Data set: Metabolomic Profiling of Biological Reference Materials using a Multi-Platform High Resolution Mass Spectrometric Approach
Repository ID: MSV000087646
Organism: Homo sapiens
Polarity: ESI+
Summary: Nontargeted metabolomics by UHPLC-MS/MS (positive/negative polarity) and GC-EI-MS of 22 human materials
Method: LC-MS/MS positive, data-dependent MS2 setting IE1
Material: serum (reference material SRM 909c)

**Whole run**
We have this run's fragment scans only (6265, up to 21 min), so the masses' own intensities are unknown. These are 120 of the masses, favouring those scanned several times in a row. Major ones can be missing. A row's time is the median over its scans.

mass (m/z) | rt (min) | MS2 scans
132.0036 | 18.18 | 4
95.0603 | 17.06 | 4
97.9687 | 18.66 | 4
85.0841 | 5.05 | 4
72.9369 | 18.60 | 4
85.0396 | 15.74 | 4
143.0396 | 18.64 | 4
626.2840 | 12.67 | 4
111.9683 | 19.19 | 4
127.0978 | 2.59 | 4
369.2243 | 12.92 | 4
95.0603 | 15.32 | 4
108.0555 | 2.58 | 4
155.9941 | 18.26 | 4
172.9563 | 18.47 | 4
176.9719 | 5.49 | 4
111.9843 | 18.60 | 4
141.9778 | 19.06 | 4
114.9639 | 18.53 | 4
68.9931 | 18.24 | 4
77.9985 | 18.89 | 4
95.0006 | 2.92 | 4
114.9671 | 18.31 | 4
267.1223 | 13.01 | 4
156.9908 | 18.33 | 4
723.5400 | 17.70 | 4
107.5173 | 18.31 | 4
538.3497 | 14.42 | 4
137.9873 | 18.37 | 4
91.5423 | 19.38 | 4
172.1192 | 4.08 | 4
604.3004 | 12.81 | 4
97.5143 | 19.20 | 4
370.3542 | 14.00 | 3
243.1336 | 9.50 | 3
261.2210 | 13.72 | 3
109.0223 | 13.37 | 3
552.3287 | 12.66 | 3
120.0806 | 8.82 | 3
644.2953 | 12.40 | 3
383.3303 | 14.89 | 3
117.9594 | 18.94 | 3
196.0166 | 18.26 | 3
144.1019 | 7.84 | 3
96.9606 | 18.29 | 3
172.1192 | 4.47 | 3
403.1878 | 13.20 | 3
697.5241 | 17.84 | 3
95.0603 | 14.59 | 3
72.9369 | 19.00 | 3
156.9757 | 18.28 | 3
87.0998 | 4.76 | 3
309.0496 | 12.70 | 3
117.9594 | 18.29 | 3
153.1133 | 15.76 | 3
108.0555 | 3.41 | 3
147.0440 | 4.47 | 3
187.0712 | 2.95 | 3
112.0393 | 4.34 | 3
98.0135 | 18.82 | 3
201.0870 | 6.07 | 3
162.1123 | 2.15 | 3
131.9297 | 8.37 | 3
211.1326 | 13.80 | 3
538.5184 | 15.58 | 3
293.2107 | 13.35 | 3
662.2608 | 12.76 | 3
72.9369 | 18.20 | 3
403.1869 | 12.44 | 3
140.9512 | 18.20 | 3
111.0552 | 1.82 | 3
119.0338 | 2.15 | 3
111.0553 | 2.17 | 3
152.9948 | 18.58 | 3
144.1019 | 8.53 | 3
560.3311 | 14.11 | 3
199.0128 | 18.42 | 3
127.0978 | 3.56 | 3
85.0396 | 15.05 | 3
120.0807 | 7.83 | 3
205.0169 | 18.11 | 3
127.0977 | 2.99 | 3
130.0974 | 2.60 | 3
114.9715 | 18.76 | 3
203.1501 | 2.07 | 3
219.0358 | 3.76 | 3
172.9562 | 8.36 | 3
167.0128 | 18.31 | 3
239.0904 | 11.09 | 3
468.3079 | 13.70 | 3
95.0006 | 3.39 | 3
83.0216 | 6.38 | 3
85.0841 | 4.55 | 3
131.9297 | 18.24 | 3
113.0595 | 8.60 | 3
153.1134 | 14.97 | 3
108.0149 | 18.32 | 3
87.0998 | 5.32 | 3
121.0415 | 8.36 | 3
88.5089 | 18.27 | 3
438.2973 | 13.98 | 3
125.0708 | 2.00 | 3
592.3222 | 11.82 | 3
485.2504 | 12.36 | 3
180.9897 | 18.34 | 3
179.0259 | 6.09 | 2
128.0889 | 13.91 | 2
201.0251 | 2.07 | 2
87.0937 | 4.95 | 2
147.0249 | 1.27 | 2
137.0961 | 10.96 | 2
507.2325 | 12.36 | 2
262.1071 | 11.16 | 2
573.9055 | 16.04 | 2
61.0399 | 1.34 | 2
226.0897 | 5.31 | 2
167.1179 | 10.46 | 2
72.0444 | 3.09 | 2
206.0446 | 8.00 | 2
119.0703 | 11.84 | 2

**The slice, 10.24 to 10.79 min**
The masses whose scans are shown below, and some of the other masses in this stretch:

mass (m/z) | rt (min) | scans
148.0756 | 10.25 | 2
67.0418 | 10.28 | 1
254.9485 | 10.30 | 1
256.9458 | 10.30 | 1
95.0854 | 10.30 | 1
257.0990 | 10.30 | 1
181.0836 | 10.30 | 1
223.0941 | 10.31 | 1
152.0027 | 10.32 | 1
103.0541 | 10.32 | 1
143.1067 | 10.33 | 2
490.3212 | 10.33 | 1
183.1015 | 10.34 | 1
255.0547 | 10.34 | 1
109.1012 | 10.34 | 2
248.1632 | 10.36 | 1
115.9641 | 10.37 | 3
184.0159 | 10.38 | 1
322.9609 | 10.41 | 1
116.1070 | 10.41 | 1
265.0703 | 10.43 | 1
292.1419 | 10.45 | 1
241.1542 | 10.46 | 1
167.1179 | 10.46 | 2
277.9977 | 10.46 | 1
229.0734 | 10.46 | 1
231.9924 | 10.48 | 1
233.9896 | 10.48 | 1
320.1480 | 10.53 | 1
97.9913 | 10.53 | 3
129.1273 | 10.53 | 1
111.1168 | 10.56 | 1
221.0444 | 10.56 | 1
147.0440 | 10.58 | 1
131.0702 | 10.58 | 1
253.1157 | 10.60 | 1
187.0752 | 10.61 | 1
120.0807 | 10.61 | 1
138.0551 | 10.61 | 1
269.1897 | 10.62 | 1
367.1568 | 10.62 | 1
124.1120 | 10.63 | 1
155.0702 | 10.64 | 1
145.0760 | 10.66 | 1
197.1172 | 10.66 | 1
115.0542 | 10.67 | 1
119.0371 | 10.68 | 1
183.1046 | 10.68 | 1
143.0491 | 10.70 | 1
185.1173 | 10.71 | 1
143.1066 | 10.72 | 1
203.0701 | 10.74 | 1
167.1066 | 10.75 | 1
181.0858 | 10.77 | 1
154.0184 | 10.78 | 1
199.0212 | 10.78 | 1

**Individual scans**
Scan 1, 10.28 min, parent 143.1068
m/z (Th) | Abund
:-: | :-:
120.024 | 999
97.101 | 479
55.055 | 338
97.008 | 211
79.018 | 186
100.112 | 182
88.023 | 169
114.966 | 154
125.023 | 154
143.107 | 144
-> C8H15O2+; most likely C8H14O2 as [M+H]+. No structure assigned.

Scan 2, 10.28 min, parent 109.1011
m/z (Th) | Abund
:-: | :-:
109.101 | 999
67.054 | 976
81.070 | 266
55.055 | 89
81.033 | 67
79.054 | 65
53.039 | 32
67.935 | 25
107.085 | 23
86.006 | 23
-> Composition C8H13+; not identified further. Estimated probability 1.00.
Assigned peaks: 55.055 C4H7+; 67.054 C5H7+; 79.054 C6H7+; 81.070 C6H9+; 109.101 C8H13+ (precursor)

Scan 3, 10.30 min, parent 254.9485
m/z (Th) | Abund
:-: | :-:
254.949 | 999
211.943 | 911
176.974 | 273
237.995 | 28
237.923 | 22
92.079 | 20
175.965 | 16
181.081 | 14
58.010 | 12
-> Tentative composition C7H6Cl3N2O2+. Estimated probability 0.74.
Possible structures for C7H5Cl3N2O2 [M+H]+ (probability): 1-hydroxy-1-(2,4,6-trichlorophenyl)urea, NC(=O)N(O)c1c(Cl)cc(Cl)cc1Cl: 13%; 1-hydroxy-1-(2,4,5-trichlorophenyl)urea, NC(=O)N(O)c1cc(Cl)c(Cl)cc1Cl: 4%; other: 83%
Assigned peaks: 176.974 C6H5Cl2NO+•; 211.943 C6H5Cl3NO+; 254.949 C7H6Cl3N2O2+ (precursor)

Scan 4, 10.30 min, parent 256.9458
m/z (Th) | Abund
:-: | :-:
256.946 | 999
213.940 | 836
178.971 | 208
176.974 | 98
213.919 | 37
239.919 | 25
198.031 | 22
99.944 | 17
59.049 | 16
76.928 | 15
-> Tentative composition C7H6Cl3N2O2+. What was isolated is the M+2 isotope of that ion.

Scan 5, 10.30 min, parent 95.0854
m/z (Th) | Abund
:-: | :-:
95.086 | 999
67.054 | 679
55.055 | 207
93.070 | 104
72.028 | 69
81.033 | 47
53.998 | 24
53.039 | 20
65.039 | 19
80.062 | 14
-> Composition C7H11+; not identified further. Estimated probability 1.00.
Assigned peaks: 55.055 C4H7+; 67.054 C5H7+; 95.086 C7H11+ (precursor)

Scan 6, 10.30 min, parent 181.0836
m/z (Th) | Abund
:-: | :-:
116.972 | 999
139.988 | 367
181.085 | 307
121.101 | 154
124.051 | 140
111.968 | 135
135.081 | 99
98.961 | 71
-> Formula: undetermined. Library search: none.

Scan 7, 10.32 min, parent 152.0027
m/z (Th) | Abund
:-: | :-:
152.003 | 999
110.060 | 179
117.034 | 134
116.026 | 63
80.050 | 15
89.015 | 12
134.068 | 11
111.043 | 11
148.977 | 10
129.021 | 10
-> Tentative composition C5H8Cl2N+. Estimated probability 0.51.
Possible structures for C5H7Cl2N [M+H]+ (probability): ClC1=C(Cl)NCCC1 (in silico): 10%; other: 90%
Assigned peaks: 89.015 C4H6Cl+; 116.026 C5H7ClN+; 152.003 C5H8Cl2N+ (precursor)

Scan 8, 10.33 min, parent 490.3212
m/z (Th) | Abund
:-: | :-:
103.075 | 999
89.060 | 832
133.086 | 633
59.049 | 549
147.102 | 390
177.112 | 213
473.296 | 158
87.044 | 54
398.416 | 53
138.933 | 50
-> [M+NH4]+ of C21H44O11, probably COCCOCCOCCOCCOCCOCCOCCOCCOCCOCCO. Estimated probability 0.73. Class: Organooxygen compounds.
Possible structures for C21H44O11 [M+NH4]+ (probability): COCCOCCOCCOCCOCCOCCOCCOCCOCCOCCO: 73%; other: 27%
Assigned peaks: 59.049 C3H7O+; 87.044 C4H7O2+; 89.060 C4H9O2+; 103.075 C5H11O2+ (piece *CCOCCOC); 133.086 C6H13O3+; 147.102 C7H15O3+ (piece *CCOCCOCCOC); 177.112 C8H17O4+; 473.296 C21H45O11+

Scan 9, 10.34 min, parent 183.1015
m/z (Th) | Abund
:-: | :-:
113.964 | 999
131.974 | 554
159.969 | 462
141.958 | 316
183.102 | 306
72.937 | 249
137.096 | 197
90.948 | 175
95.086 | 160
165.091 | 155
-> Tentative composition C10H15O3+. This scan alone may not settle the call. Some main peaks are unassigned, so the spectrum may be mixed.

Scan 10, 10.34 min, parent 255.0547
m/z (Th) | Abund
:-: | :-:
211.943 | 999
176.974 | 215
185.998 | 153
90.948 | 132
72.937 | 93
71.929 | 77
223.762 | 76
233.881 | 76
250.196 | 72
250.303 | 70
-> Likely inorganic or metal-containing ion. Estimated probability 0.65.

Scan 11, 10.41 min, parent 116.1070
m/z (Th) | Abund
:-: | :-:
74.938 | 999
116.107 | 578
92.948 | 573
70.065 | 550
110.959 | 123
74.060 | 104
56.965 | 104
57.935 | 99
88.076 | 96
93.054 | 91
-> Composition C6H14NO+; not identified further. Some main peaks are unassigned, so the spectrum may be mixed.

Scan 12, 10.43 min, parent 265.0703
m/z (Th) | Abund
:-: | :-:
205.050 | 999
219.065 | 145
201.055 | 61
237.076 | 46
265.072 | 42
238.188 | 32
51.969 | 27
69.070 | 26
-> Composition C13H13O6+; not identified further. Estimated probability 0.99.
Assigned peaks: 201.055 C12H9O3+; 205.050 C11H9O4+; 219.065 C12H11O4+; 237.076 C12H13O5+; 265.072 C13H13O6+ (precursor)

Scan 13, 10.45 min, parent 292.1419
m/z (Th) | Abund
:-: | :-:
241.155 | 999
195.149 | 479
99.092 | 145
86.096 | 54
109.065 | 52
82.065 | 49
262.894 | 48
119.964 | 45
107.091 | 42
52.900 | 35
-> Small ions: 109.065 C7H9O+, 99.092 C5H11N2+, 86.096 C5H12N+. Formula: undetermined. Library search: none.

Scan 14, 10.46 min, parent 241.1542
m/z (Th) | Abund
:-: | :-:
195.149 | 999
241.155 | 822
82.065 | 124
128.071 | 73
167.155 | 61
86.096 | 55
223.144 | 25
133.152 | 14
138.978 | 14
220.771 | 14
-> Composition C12H21N2O3+; not identified further. Estimated probability 1.00.
Assigned peaks: 82.065 C5H8N+; 86.096 C5H12N+; 128.071 C6H10NO2+; 167.155 C10H19N2+; 195.149 C11H19N2O+; 241.155 C12H21N2O3+ (precursor)

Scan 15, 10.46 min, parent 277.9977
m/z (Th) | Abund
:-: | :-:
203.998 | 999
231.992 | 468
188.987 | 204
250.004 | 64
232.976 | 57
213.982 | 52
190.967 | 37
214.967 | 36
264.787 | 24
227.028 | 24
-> C10H10Cl2NO4+; most likely C10H9Cl2NO4 as [M+H]+. No structure assigned. Estimated probability 0.94.
Possible structures for C10H9Cl2NO4 [M+H]+ (probability): O=CNC(Cc1cc(Cl)c(O)c(Cl)c1)C(=O)O (in silico): 21%; other: 79%
Assigned peaks: 188.987 C8H7Cl2O+; 203.998 C8H8Cl2NO+; 213.982 C9H6Cl2NO+; 231.992 C9H8Cl2NO2+; 232.976 C9H7Cl2O3+; 250.004 C9H10Cl2NO3+

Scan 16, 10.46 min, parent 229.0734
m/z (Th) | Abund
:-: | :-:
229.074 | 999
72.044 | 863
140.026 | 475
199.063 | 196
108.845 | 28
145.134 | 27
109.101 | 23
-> [M+H]+ of C10H13ClN2O2, probably Metoxuron, COc1ccc(NC(=O)N(C)C)cc1Cl. Estimated probability 0.77.
Possible structures for C10H13ClN2O2 [M+H]+ (probability): Metoxuron, COc1ccc(NC(=O)N(C)C)cc1Cl: 77%; other: 23%
Assigned peaks: 72.044 C3H6NO+; 140.026 C7H7ClN+; 199.063 C9H12ClN2O+; 229.074 C10H14ClN2O2+ (precursor)

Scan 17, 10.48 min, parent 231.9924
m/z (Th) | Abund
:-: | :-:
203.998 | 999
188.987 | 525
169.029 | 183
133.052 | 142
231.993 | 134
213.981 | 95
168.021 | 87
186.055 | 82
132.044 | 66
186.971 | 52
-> Composition C9H8Cl2NO2+; not identified further. Estimated probability 0.99.
Assigned peaks: 132.044 C8H6NO+; 133.052 C8H7NO+•; 168.021 C8H7ClNO+; 169.029 C8H8ClNO+•; 186.971 C8H5Cl2O+; 188.987 C8H7Cl2O+; 203.998 C8H8Cl2NO+; 213.981 C9H6Cl2NO+; 231.993 C9H8Cl2NO2+ (precursor)

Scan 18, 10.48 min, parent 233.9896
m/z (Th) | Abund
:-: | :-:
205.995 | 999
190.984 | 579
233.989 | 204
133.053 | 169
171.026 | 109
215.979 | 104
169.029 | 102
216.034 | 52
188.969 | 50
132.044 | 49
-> Composition C9H8Cl2NO2+; not identified further. What was isolated is the M+2 isotope of that ion.

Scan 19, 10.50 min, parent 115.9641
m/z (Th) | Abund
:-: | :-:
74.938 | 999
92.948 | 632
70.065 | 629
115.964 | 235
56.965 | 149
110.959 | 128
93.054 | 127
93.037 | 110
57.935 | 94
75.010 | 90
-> Probably not a sample metabolite as such: nickel adduct ion, NiC2H4NO+. Estimated probability 0.82.

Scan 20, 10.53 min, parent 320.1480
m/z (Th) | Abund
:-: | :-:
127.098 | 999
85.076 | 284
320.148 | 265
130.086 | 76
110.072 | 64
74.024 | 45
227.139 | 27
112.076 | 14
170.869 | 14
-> Small ions: 130.086 C6H12NO2+, 127.098 C5H11N4+, 110.072 C5H8N3+, 85.076 C4H9N2+. Formula: undetermined. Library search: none.

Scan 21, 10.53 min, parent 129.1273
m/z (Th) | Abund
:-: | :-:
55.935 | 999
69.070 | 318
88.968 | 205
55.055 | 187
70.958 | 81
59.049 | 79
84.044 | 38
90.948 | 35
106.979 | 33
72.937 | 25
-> C8H17O+; most likely C8H16O as [M+H]+. No structure assigned.

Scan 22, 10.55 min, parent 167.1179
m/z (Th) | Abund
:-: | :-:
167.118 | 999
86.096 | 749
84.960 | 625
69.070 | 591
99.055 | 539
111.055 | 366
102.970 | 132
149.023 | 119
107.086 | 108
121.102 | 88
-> Composition C9H15N2O+; not identified further. Estimated probability 0.99.
Assigned peaks: 69.070 C5H9+; 86.096 C5H12N+; 99.055 C4H7N2O+; 107.086 C8H11+; 111.055 C5H7N2O+; 167.118 C9H15N2O+ (precursor)

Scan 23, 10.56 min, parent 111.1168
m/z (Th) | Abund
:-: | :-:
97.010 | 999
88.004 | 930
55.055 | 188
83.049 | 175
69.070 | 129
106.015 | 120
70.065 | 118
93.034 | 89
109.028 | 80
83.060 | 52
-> Losses from the precursor: C3H6 to 69.070, C4H8 to 55.055. Small ions: 69.070 C5H9+, 55.055 C4H7+. Formula: undetermined. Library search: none.

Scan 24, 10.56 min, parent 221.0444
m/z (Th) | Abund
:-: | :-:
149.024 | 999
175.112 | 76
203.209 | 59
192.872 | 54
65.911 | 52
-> Composition C11H9O5+; not identified further. Estimated probability 0.95.
Possible structures for C11H8O5 [M+H]+ (probability): 2-(1-hydroxyprop-2-ynoxycarbonyl)benzoic acid, C#CC(O)OC(=O)c1ccccc1C(=O)O: 6%; C=CC(=O)OCC(=O)Oc1cc2ccc1o2: 4%; other: 90%
Assigned peaks: 149.024 C8H5O3+

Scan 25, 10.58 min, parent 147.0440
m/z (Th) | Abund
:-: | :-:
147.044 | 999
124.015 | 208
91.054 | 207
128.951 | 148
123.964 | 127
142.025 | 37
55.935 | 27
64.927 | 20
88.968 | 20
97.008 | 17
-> Composition C9H7O2+; not identified further.

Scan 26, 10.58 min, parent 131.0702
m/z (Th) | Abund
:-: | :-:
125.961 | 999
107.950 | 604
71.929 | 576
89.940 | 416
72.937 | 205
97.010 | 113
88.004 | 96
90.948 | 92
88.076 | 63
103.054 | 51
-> Likely inorganic or metal-containing ion. Estimated probability 0.80.

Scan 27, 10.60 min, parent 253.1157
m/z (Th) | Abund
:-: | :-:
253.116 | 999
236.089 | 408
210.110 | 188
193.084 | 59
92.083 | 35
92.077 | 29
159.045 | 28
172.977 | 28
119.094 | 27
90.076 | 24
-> Composition C10H18N2NaO4+; not identified further. Estimated probability 0.92.
Assigned peaks: 193.084 C9H14NaO3+; 210.110 C9H17NNaO3+; 236.089 C10H15NNaO4+; 253.116 C10H18N2NaO4+ (precursor)

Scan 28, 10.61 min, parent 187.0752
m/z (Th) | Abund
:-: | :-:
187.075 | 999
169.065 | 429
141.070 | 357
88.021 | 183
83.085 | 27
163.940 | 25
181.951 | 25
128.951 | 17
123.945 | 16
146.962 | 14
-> C12H11O2+; most likely C12H10O2 as [M+H]+. No structure assigned. Estimated probability 0.99.
Possible structures for C12H10O2 [M+H]+ (probability): biphenyl-2,3-diol, Oc1cccc(-c2ccccc2)c1O: 22%; [1,1'-Biphenyl]-3,4-diol, Oc1ccc(-c2ccccc2)cc1O: 8%; 1-(1-hydroxynaphthalen-2-yl)ethanone, CC(=O)c1ccc2ccccc2c1O: 5%; 2,2'-Biphenol, Oc1ccccc1-c1ccccc1O: 4%; other: 61%
Assigned peaks: 141.070 C11H9+; 169.065 C12H9O+; 187.075 C12H11O2+ (precursor)

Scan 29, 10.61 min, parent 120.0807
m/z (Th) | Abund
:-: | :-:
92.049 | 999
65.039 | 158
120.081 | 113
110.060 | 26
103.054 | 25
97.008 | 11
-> Composition C8H10N+; not identified further. Estimated probability 1.00.
Assigned peaks: 65.039 C5H5+; 92.049 C6H6N+; 120.081 C8H10N+ (precursor)

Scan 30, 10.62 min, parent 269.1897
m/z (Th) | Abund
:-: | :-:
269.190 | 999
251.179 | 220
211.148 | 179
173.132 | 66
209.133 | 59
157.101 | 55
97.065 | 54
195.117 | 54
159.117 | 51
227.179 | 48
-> Composition C19H25O+; not identified further. Estimated probability 1.00.
Assigned peaks: 97.065 C6H9O+; 157.101 C12H13+; 159.117 C12H15+; 173.132 C13H17+; 195.117 C15H15+; 209.133 C16H17+; 211.148 C16H19+; 227.179 C17H23+; 251.179 C19H23+; 269.190 C19H25O+ (precursor)

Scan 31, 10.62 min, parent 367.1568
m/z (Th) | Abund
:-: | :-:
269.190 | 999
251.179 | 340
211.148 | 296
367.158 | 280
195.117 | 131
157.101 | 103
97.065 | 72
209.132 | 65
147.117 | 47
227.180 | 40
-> Level 3: related to the [M+H]+ ion of testosterone sulfate, CC12CCC(=O)C=C1CCC1C2CCC2(C)C(OS(=O)(=O)O)CCC12, with -H2 (-2.0157 Da). Likely C19H26O5S, observed as [M+H]+. The link is tentative.
Assigned peaks: 97.065 C6H9O+; 147.117 C11H15+; 157.101 C12H13+; 195.117 C15H15+; 209.132 C16H17+; 211.148 C16H19+; 269.190 C19H25O+; 367.158 C19H27O5S+ (precursor)

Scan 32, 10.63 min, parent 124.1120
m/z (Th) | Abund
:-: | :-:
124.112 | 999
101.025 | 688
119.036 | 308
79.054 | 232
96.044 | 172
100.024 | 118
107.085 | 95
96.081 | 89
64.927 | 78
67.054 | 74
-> Composition C8H14N+; not identified further. This ion alone may not settle the call.

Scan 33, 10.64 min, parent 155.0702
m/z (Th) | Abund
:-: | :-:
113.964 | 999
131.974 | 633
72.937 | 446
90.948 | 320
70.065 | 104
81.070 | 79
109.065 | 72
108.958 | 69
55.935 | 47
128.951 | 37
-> Small ions: 109.065 C7H9O+, 81.070 C6H9+. Formula: undetermined. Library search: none.

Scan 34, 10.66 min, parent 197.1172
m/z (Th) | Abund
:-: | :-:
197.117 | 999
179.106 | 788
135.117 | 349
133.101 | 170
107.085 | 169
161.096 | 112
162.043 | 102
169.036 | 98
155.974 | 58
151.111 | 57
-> [M+H]+ of C11H16O3. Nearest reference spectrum Loliolide, C1(O)CC(C)(C)C2=CC(=O)OC2(C)C1; the fit is partial, so an isomer is as likely.
Assigned peaks: 107.085 C8H11+; 133.101 C10H13+; 135.117 C10H15+; 151.111 C10H15O+; 161.096 C11H13O+; 179.106 C11H15O2+; 197.117 C11H17O3+ (precursor)

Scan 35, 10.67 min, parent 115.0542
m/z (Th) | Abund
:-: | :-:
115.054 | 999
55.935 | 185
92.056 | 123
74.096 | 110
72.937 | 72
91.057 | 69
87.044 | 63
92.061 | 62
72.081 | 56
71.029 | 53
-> Tentative composition C9H7+. May be an in-source fragment.

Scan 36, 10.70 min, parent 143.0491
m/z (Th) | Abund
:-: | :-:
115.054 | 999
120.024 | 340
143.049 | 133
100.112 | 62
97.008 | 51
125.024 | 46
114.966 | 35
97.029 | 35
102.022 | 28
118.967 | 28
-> Tentative composition C10H7O+. Estimated probability 0.84.
Possible structures for C10H8O2 [M+H-H2O]+ (probability): Naphthalene-1,2-diol, Oc1ccc2ccccc2c1O: 7%; 2,3-Dihydroxynaphthalene, Oc1cc2ccccc2cc1O: 3%; other: 90%
Assigned peaks: 115.054 C9H7+; 143.049 C10H7O+ (precursor)

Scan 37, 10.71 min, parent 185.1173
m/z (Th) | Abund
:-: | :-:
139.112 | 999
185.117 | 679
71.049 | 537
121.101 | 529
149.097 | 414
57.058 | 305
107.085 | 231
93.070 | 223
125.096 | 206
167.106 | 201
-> Composition C10H17O3+; not identified further. Estimated probability 1.00.
Assigned peaks: 71.049 C4H7O+; 93.070 C7H9+; 107.085 C8H11+; 121.101 C9H13+; 125.096 C8H13O+; 139.112 C9H15O+; 149.097 C10H13O+; 167.106 C10H15O2+; 185.117 C10H17O3+ (precursor)

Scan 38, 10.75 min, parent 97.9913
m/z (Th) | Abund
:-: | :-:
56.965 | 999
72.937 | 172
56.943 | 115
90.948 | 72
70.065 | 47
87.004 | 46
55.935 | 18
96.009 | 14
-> Likely inorganic or metal-containing ion. Estimated probability 0.80.

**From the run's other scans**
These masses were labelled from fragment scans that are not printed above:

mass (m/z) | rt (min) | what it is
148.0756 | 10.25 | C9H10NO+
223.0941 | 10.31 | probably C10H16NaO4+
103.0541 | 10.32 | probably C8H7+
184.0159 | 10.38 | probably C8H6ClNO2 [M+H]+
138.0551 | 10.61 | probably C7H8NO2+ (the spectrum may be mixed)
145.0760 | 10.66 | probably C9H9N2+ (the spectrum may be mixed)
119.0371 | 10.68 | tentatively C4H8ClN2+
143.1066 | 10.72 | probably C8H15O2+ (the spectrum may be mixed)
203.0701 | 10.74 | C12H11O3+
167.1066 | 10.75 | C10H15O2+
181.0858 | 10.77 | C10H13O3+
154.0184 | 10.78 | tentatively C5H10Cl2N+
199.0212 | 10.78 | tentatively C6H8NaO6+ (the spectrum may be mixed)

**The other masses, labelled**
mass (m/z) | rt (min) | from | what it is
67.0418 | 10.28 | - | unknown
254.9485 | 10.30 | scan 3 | tentatively C7H6Cl3N2O2+
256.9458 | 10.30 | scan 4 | perhaps an isotope peak of C7H6Cl3N2O2+
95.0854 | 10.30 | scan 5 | C7H11+
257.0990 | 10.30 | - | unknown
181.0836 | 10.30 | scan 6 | unknown
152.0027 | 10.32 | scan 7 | tentatively C5H8Cl2N+
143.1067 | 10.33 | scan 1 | probably C8H14O2 [M+H]+
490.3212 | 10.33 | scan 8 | likely COCCOCCOCCOCCOCCOCCOCCOCCOCCOCCO, C21H44O11 [M+NH4]+, usually a lab contaminant
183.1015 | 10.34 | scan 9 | tentatively C10H15O3+ (the spectrum may be mixed)
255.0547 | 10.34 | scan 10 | probably an inorganic or metal-containing ion
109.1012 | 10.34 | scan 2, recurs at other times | C8H13+ (perhaps background, or a peak's tail)
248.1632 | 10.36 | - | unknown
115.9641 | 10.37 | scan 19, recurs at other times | probably a nickel adduct ion (perhaps background, or a peak's tail)
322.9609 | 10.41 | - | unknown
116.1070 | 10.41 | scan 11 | probably C6H14NO+ (the spectrum may be mixed)
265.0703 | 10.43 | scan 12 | C13H13O6+
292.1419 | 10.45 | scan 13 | unknown
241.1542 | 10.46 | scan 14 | C12H21N2O3+
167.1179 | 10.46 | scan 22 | C9H15N2O+
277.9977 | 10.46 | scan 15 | probably C10H9Cl2NO4 [M+H]+
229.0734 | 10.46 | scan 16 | likely Metoxuron, C10H13ClN2O2 [M+H]+
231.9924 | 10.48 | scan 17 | C9H8Cl2NO2+
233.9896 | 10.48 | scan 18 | perhaps an isotope peak of C9H8Cl2NO2+
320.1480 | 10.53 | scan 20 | unknown
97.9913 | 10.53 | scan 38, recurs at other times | probably an inorganic or metal-containing ion (perhaps background, or a peak's tail)
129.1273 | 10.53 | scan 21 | probably C8H16O [M+H]+
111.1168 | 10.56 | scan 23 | unknown
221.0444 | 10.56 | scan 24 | C11H9O5+
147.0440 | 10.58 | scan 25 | probably C9H7O2+
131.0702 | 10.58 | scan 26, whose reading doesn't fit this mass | unknown
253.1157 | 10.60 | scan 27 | C10H18N2NaO4+
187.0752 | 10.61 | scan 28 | probably C12H10O2 [M+H]+
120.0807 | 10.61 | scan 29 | C8H10N+
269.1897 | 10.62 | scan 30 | C19H25O+
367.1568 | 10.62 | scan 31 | probably C19H26O5S [M+H]+
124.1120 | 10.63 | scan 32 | probably C8H14N+
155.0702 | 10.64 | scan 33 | unknown
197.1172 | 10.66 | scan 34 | tentatively Loliolide or an isomer, C11H16O3 [M+H]+
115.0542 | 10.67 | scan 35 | tentatively C9H7+
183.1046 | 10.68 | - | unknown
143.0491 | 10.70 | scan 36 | tentatively C10H7O+
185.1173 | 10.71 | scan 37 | C10H17O3+